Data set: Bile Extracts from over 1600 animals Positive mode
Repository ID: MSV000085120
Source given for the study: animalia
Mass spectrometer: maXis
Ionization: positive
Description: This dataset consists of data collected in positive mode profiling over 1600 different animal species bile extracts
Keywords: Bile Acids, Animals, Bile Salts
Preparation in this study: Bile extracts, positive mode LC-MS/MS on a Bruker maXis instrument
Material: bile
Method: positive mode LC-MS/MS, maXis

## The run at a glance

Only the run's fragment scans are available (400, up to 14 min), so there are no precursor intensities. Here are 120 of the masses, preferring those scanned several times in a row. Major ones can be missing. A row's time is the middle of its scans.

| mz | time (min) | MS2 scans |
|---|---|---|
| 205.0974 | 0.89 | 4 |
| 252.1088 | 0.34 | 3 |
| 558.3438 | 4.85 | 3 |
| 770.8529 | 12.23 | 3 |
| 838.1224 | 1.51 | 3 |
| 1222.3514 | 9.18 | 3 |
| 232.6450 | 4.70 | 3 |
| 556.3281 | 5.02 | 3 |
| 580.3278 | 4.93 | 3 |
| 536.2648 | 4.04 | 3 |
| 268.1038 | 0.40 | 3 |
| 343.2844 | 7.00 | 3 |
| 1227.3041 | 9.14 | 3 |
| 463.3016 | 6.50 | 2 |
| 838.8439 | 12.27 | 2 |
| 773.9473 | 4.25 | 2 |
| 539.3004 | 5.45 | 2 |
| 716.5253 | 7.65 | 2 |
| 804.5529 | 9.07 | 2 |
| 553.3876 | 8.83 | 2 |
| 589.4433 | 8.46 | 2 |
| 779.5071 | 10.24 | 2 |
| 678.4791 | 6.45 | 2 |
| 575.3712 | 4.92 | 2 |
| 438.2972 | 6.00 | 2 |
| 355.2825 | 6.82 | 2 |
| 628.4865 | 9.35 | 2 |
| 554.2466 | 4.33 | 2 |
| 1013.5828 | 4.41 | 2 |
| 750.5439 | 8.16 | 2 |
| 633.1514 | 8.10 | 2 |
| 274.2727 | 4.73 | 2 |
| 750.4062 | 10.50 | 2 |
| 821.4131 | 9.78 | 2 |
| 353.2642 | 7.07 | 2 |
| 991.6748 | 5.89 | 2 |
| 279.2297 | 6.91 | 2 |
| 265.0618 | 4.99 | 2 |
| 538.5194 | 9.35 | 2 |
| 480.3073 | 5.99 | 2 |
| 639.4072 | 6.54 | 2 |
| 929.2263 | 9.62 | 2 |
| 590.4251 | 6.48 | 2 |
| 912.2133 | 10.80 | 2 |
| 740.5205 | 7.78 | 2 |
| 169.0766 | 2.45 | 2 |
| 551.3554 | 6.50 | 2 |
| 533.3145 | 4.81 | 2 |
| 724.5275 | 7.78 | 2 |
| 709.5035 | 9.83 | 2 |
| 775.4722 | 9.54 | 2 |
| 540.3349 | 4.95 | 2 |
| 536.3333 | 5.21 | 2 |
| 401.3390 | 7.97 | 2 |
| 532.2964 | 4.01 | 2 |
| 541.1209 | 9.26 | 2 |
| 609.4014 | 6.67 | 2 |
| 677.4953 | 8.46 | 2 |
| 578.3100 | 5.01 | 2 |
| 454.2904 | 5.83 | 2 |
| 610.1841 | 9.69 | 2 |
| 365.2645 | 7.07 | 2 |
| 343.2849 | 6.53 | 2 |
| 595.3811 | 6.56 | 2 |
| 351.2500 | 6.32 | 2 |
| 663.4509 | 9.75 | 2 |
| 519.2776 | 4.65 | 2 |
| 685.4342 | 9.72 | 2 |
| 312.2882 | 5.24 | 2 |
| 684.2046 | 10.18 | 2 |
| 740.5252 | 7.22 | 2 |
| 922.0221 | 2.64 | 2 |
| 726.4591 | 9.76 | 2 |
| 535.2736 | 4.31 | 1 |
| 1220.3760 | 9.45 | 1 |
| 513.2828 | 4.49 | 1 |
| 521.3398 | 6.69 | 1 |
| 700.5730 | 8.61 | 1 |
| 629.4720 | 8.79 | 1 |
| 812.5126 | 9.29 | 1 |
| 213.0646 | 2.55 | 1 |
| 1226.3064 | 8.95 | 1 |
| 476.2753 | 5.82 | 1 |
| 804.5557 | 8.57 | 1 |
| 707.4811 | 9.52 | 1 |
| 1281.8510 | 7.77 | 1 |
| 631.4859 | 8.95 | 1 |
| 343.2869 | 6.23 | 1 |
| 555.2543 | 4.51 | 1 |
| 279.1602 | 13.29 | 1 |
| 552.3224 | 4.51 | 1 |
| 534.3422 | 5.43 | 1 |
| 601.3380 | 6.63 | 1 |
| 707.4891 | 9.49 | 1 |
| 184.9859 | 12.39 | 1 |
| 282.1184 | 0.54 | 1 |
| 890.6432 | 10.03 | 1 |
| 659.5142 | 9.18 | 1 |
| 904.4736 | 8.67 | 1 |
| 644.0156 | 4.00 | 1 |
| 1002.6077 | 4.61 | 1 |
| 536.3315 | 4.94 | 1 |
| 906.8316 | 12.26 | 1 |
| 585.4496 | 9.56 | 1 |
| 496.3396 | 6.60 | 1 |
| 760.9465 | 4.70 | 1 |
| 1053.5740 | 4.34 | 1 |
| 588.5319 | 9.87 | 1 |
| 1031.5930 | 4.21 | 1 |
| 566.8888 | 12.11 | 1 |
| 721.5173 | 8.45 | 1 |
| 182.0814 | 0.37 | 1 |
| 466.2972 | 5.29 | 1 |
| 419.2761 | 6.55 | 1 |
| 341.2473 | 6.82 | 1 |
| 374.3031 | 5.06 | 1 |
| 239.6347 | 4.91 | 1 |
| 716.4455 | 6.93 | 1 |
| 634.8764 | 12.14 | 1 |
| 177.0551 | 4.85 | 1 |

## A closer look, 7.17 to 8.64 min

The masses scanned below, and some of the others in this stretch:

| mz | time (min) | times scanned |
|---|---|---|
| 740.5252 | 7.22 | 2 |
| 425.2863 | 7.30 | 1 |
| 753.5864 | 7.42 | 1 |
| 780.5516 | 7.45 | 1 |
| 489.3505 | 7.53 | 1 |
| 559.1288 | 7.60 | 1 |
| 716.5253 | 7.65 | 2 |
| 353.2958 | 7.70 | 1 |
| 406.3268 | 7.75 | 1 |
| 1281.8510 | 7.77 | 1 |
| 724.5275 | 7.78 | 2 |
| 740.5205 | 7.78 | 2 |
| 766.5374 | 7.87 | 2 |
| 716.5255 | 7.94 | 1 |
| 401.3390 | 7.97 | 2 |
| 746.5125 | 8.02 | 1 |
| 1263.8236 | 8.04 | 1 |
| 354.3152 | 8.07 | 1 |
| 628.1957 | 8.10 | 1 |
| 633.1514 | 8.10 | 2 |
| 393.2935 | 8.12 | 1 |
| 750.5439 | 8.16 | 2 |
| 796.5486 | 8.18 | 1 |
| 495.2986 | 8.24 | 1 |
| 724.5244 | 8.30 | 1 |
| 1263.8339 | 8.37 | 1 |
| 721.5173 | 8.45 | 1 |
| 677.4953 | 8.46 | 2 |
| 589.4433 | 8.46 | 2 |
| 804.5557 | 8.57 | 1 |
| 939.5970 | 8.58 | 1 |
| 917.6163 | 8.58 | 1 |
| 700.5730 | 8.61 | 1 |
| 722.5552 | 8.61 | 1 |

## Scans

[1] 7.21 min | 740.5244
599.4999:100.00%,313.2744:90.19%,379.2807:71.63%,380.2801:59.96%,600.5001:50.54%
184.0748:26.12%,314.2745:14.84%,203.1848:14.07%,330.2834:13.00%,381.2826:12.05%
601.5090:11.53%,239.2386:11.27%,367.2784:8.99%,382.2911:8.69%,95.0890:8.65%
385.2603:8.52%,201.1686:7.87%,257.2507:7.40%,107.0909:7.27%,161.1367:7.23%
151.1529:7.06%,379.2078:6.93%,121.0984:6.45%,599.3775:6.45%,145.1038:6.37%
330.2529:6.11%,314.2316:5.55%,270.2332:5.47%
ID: Fragment formulas: 600.5001 C38H66NO4+, 380.2801 C22H38NO4+, 330.2834 C22H36NO+, 313.2744 C19H37O3+, 257.2507 C16H33O2+, 239.2386 C16H31O+. The ion is C41H75NO8P+. Class: Glycerophospholipids.

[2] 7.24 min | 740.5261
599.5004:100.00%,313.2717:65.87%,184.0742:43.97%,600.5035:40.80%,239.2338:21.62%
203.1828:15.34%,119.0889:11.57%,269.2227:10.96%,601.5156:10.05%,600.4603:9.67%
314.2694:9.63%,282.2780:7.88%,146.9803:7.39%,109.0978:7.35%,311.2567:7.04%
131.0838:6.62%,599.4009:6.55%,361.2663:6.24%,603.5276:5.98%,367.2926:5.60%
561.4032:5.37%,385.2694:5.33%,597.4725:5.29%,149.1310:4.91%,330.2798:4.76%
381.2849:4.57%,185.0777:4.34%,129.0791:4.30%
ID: Assigned ions: 314.2694 C18H36NO3+, 313.2717 C19H37O3+, 311.2567 C19H35O3+, 282.2780 C18H36NO+. The ion is C41H75NO8P+. Class: Glycerophospholipids.

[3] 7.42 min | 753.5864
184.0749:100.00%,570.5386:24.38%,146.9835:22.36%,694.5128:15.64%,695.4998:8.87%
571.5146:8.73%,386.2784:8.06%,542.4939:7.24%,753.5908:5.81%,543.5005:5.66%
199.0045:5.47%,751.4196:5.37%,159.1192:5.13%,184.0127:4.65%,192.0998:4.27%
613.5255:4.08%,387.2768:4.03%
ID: Assigned product ions: 694.5128 C40H73NO6P+, 542.4939 C36H64NO2+, 146.9835 C4H4O4P+. Tentative composition C43H82N2O6P+.

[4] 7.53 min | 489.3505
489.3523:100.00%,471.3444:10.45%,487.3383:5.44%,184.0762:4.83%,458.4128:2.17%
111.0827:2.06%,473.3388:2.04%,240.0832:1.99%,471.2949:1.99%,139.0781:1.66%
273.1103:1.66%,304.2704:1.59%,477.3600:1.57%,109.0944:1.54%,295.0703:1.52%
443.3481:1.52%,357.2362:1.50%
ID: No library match. No formula scored well. Neutral losses: H2O to 471.3444, CH2O2 to 443.3481.

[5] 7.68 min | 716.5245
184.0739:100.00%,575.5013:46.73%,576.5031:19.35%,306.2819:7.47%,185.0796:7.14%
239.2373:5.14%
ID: Fragments: 306.2819 C20H36NO+, 239.2373 C16H31O+. The ion is C39H75NO8P+. Class: Glycerophospholipids.

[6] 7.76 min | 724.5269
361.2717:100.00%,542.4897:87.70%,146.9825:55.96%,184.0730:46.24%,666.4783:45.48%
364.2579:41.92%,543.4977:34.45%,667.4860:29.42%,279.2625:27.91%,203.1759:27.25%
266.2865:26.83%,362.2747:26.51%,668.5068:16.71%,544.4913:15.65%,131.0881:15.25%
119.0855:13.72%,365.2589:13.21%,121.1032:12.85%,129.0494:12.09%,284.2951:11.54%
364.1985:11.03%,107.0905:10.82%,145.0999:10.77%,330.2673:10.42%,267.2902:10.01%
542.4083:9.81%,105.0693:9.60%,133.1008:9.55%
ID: Fragments: 668.5068 C38H71NO6P+, 364.2579 C18H39NO4P+, 361.2717 C23H37O3+, 266.2865 C18H36N+, 121.1032 C9H13+, 119.0855 C9H11+. The ion is C41H75NO7P+. Class: Glycerophospholipids.

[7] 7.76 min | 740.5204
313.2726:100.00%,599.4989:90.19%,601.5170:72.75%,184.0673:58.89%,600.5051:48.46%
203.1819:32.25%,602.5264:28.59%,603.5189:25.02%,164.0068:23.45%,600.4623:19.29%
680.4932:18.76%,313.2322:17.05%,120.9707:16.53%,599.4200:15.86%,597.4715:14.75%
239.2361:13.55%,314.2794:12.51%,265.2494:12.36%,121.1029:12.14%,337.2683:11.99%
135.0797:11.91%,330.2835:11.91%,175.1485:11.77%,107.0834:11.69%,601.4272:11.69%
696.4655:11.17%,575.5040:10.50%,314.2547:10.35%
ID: Fragments: 313.2726 C19H37O3+, 203.1819 C15H23+. Level 3: PE 36:4 | C41H74NO8P | [M+H]+. Only the total of carbons and double bonds is known.

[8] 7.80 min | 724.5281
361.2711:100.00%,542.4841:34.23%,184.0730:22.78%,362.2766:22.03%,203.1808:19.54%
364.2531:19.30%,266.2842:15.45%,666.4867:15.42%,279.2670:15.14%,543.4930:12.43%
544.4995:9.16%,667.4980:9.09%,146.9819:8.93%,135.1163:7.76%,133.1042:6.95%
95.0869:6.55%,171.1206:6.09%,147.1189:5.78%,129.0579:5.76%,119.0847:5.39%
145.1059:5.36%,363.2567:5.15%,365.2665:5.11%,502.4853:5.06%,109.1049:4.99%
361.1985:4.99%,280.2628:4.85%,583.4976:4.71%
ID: Assigned product ions: 666.4867 C38H69NO6P+, 361.2711 C23H37O3+, 279.2670 C19H35O+, 266.2842 C18H36N+, 203.1808 C15H23+, 135.1163 C10H15+. The ion is C41H75NO7P+. Class: Glycerophospholipids.

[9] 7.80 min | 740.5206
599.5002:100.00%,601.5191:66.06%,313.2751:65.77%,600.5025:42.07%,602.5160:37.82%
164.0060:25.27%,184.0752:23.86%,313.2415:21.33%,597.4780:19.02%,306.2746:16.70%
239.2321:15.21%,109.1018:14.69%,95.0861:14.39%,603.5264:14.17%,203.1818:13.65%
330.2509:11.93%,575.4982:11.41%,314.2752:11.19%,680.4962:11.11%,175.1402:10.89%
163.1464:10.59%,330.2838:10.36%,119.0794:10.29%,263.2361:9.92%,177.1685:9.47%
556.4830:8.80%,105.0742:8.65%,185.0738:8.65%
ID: Peaks explained: 602.5160 C38H68NO4+, 601.5191 C39H69O4+, 313.2751 C19H37O3+, 109.1018 C8H13+. The ion is C41H75NO8P+. Class: Glycerophospholipids.

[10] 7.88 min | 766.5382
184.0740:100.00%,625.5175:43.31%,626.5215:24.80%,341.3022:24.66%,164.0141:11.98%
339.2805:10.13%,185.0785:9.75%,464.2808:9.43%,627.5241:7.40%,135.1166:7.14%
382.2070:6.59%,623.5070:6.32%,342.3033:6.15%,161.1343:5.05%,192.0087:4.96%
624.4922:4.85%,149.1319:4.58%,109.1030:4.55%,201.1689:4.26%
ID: Fragment formulas: 464.2808 C22H43NO7P+, 341.3022 C21H41O3+. The ion is C43H77NO8P+. Class: Glycerophospholipids.

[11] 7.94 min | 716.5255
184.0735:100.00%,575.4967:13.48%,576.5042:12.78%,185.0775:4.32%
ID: Tentative composition C39H75NO8P+. A better scan would help confirm this.

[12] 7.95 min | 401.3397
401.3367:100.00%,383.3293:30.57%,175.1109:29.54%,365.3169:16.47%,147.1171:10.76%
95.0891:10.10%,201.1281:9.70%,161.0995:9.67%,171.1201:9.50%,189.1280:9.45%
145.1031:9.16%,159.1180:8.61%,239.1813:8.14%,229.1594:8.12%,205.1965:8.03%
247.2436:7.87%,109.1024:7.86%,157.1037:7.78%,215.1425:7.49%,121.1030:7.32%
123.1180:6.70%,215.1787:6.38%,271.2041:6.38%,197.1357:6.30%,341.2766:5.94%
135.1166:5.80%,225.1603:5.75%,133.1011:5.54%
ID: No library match. Ranked ion formulas (unconfirmed): C27H45O2+ 0.80; C22H45N2O4+ 0.13. Neutral losses: H2O to 383.3293, 2 H2O to 365.3169. Fragments with one fitting formula: 123.1180 C9H15+, 121.1030 C9H13+, 109.1024 C8H13+.

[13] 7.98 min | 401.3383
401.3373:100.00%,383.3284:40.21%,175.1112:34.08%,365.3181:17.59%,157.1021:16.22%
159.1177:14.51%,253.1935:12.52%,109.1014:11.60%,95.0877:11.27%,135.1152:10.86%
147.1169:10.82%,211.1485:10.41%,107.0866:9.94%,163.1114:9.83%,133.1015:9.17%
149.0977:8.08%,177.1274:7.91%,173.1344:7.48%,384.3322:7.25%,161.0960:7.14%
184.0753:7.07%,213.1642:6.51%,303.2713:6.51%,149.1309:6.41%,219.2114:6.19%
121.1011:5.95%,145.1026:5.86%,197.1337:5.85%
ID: Fragments: 383.3284 C27H43O+, 365.3181 C27H41+, 175.1112 C12H15O+, 157.1021 C12H13+. Ion C27H45O2+, likely [M+H]+ of C27H44O2; structure open. Class: Steroids and steroid derivatives.
Structure candidates for C27H44O2 [M+H]+, most likely first: 7-Oxocholesterol, CC(C)CCCC(C)C1CCC2C3C(=O)C=C4CC(O)CCC4(C)C3CCC12C: 48%; CC(C)CCCC(C)C1CCC2C3CCC45OC4C(=O)CCC5(C)C3CCC12C: 7%; CC(C)CCCC(C)C1CCC2C3C(=O)C=C4CCCC(O)C4(C)C3CCC12C: 5%; Colestolone, CC(C)CCCC(C)C1CC(=O)C2=C3CCC4CC(O)CCC4(C)C3CCC21C: 4%; not listed: 36%

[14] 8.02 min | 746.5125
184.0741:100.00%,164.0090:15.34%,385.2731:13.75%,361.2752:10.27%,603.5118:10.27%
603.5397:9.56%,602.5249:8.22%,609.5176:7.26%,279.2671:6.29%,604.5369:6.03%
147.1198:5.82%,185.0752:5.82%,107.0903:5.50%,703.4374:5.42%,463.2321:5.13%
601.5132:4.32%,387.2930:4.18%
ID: Tentative composition C41H74NNaO7P+.

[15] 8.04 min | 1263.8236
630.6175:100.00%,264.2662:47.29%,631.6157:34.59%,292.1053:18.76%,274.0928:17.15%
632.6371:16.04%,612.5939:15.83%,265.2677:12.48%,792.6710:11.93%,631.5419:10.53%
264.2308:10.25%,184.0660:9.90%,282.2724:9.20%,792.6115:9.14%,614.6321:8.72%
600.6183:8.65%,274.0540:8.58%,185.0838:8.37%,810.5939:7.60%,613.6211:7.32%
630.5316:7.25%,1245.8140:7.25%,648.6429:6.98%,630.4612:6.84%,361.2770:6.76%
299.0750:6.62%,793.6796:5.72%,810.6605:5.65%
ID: Fragment formulas: 292.1053 C11H18NO8+, 274.0928 C11H16NO7+, 264.2662 C18H34N+. Tentative composition C65H119N2O21+. Much of the strong signal is not assigned to this ion.

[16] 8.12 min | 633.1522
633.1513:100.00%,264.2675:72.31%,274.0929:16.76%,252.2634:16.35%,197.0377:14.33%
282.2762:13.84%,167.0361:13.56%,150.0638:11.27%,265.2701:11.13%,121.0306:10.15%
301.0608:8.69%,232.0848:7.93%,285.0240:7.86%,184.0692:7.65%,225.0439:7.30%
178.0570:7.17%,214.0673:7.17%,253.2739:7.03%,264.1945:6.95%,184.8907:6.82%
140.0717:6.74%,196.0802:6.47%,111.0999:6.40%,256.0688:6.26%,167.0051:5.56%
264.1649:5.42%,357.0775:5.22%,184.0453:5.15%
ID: Reads as siloxane background ion. A better scan would help confirm this.

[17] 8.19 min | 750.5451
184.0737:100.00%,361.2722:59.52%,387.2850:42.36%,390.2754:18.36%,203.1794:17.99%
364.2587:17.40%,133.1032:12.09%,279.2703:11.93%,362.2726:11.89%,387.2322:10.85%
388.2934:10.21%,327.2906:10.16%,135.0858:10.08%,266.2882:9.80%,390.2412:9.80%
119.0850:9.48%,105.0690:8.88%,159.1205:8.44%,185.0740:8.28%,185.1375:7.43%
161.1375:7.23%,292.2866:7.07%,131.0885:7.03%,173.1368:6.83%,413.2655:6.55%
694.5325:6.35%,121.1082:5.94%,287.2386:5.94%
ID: Assigned ions: 364.2587 C18H39NO4P+, 361.2722 C23H37O3+, 327.2906 C20H39O3+, 279.2703 C19H35O+, 203.1794 C15H23+, 133.1032 C10H13+. Tentative composition C43H77NO7P+. Class: Glycerophospholipids.

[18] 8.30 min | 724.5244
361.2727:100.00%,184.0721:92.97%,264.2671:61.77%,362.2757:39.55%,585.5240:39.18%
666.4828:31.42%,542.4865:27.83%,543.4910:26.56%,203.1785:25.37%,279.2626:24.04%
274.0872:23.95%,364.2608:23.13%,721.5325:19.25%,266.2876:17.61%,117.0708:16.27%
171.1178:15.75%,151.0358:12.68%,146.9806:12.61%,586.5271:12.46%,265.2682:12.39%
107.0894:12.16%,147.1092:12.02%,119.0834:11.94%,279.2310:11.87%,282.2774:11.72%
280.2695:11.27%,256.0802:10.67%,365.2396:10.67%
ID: Fragments: 666.4828 C38H69NO6P+, 585.5240 C39H69O3+, 361.2727 C23H37O3+, 266.2876 C18H36N+, 264.2671 C18H34N+, 203.1785 C15H23+. Tentative composition C41H75NO7P+. Class: Glycerophospholipids.

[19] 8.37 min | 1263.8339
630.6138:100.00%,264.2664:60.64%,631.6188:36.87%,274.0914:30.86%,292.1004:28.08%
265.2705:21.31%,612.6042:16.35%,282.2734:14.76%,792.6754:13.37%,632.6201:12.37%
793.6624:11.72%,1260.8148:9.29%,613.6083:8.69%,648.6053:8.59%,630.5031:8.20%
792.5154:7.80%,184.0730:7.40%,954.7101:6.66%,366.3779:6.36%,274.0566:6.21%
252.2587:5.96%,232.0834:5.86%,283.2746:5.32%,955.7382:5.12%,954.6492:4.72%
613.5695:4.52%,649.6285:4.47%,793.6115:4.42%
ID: Assigned ions: 792.6754 C48H90NO7+, 274.0914 C11H16NO7+, 264.2664 C18H34N+. Tentative composition C65H119N2O21+. Much of the strong signal is not assigned to this ion.

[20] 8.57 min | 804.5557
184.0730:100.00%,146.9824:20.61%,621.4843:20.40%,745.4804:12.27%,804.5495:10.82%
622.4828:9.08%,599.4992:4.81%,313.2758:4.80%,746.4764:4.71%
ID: Lipid PC 38:7 (C46H78NO8P, [M+H]+); chains and positions are not fixed.

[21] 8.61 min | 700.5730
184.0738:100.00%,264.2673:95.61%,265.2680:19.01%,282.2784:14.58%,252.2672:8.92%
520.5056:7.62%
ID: Peaks explained: 520.5056 C34H66NO2+, 282.2784 C18H36NO+, 264.2673 C18H34N+, 252.2672 C17H34N+. The fragments point to hexosylceramide: HexCer 18:1;O2/16:0, C40H77NO8, [M+H]+.

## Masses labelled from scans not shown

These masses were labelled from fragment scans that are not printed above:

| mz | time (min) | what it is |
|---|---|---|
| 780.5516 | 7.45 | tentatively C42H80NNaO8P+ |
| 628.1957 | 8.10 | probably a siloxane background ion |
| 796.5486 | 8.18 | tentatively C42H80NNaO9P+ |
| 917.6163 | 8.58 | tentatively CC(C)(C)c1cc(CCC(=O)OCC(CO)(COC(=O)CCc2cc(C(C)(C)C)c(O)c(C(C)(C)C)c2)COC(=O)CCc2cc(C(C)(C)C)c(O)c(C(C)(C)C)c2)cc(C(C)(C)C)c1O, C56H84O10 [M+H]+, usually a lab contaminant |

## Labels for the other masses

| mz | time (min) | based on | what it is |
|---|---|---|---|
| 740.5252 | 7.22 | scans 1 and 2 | C41H75NO8P+ |
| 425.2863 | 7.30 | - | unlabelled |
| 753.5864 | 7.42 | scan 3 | tentatively C43H82N2O6P+ |
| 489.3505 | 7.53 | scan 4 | unlabelled |
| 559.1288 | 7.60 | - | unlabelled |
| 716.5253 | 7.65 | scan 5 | C39H75NO8P+ |
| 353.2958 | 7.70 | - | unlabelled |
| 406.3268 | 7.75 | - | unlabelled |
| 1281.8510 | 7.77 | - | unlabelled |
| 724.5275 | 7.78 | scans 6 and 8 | C41H75NO7P+ |
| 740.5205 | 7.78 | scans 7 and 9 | PE 36:4, C41H74NO8P [M+H]+ |
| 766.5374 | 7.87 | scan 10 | C43H77NO8P+ |
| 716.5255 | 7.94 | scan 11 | tentatively C39H75NO8P+ |
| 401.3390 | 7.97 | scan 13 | probably C27H44O2 [M+H]+ |
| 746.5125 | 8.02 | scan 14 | tentatively C41H74NNaO7P+ |
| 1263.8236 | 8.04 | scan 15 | tentatively C65H119N2O21+ (the spectrum may be mixed) |
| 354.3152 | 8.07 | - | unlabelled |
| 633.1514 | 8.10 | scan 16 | probably a siloxane background ion |
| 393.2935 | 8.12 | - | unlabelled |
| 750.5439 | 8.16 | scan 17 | tentatively C43H77NO7P+ |
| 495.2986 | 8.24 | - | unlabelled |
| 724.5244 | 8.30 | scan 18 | tentatively C41H75NO7P+ |
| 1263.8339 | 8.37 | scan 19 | tentatively C65H119N2O21+ (the spectrum may be mixed) |
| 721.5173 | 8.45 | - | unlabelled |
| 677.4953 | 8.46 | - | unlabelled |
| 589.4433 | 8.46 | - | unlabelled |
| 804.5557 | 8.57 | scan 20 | PC 38:7, C46H78NO8P [M+H]+ |
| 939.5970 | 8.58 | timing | probably [M+Na]+ of the molecule that gives 917.6163 (C56H84O10), usually a lab contaminant |
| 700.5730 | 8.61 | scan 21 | HexCer 18:1;O2/16:0, C40H77NO8 [M+H]+ |
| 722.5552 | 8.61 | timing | probably [M+Na]+ of the molecule that gives 700.5730 (HexCer 18:1;O2/16:0) |

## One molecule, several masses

- At 8.58 min, 2 masses probably come from one molecule, tentatively CC(C)(C)c1cc(CCC(=O)OCC(CO)(COC(=O)CCc2cc(C(C)(C)C)c(O)c(C(C)(C)C)c2)COC(=O)CCc2cc(C(C)(C)C)c(O)c(C(C)(C)C)c2)cc(C(C)(C)C)c1O (C56H84O10), usually a lab contaminant: 917.6163 [M+H]+ and 939.5970 [M+Na]+.
- At 8.61 min, 2 masses probably come from one molecule, HexCer 18:1;O2/16:0 (C40H77NO8): 700.5730 [M+H]+ and 722.5552 [M+Na]+.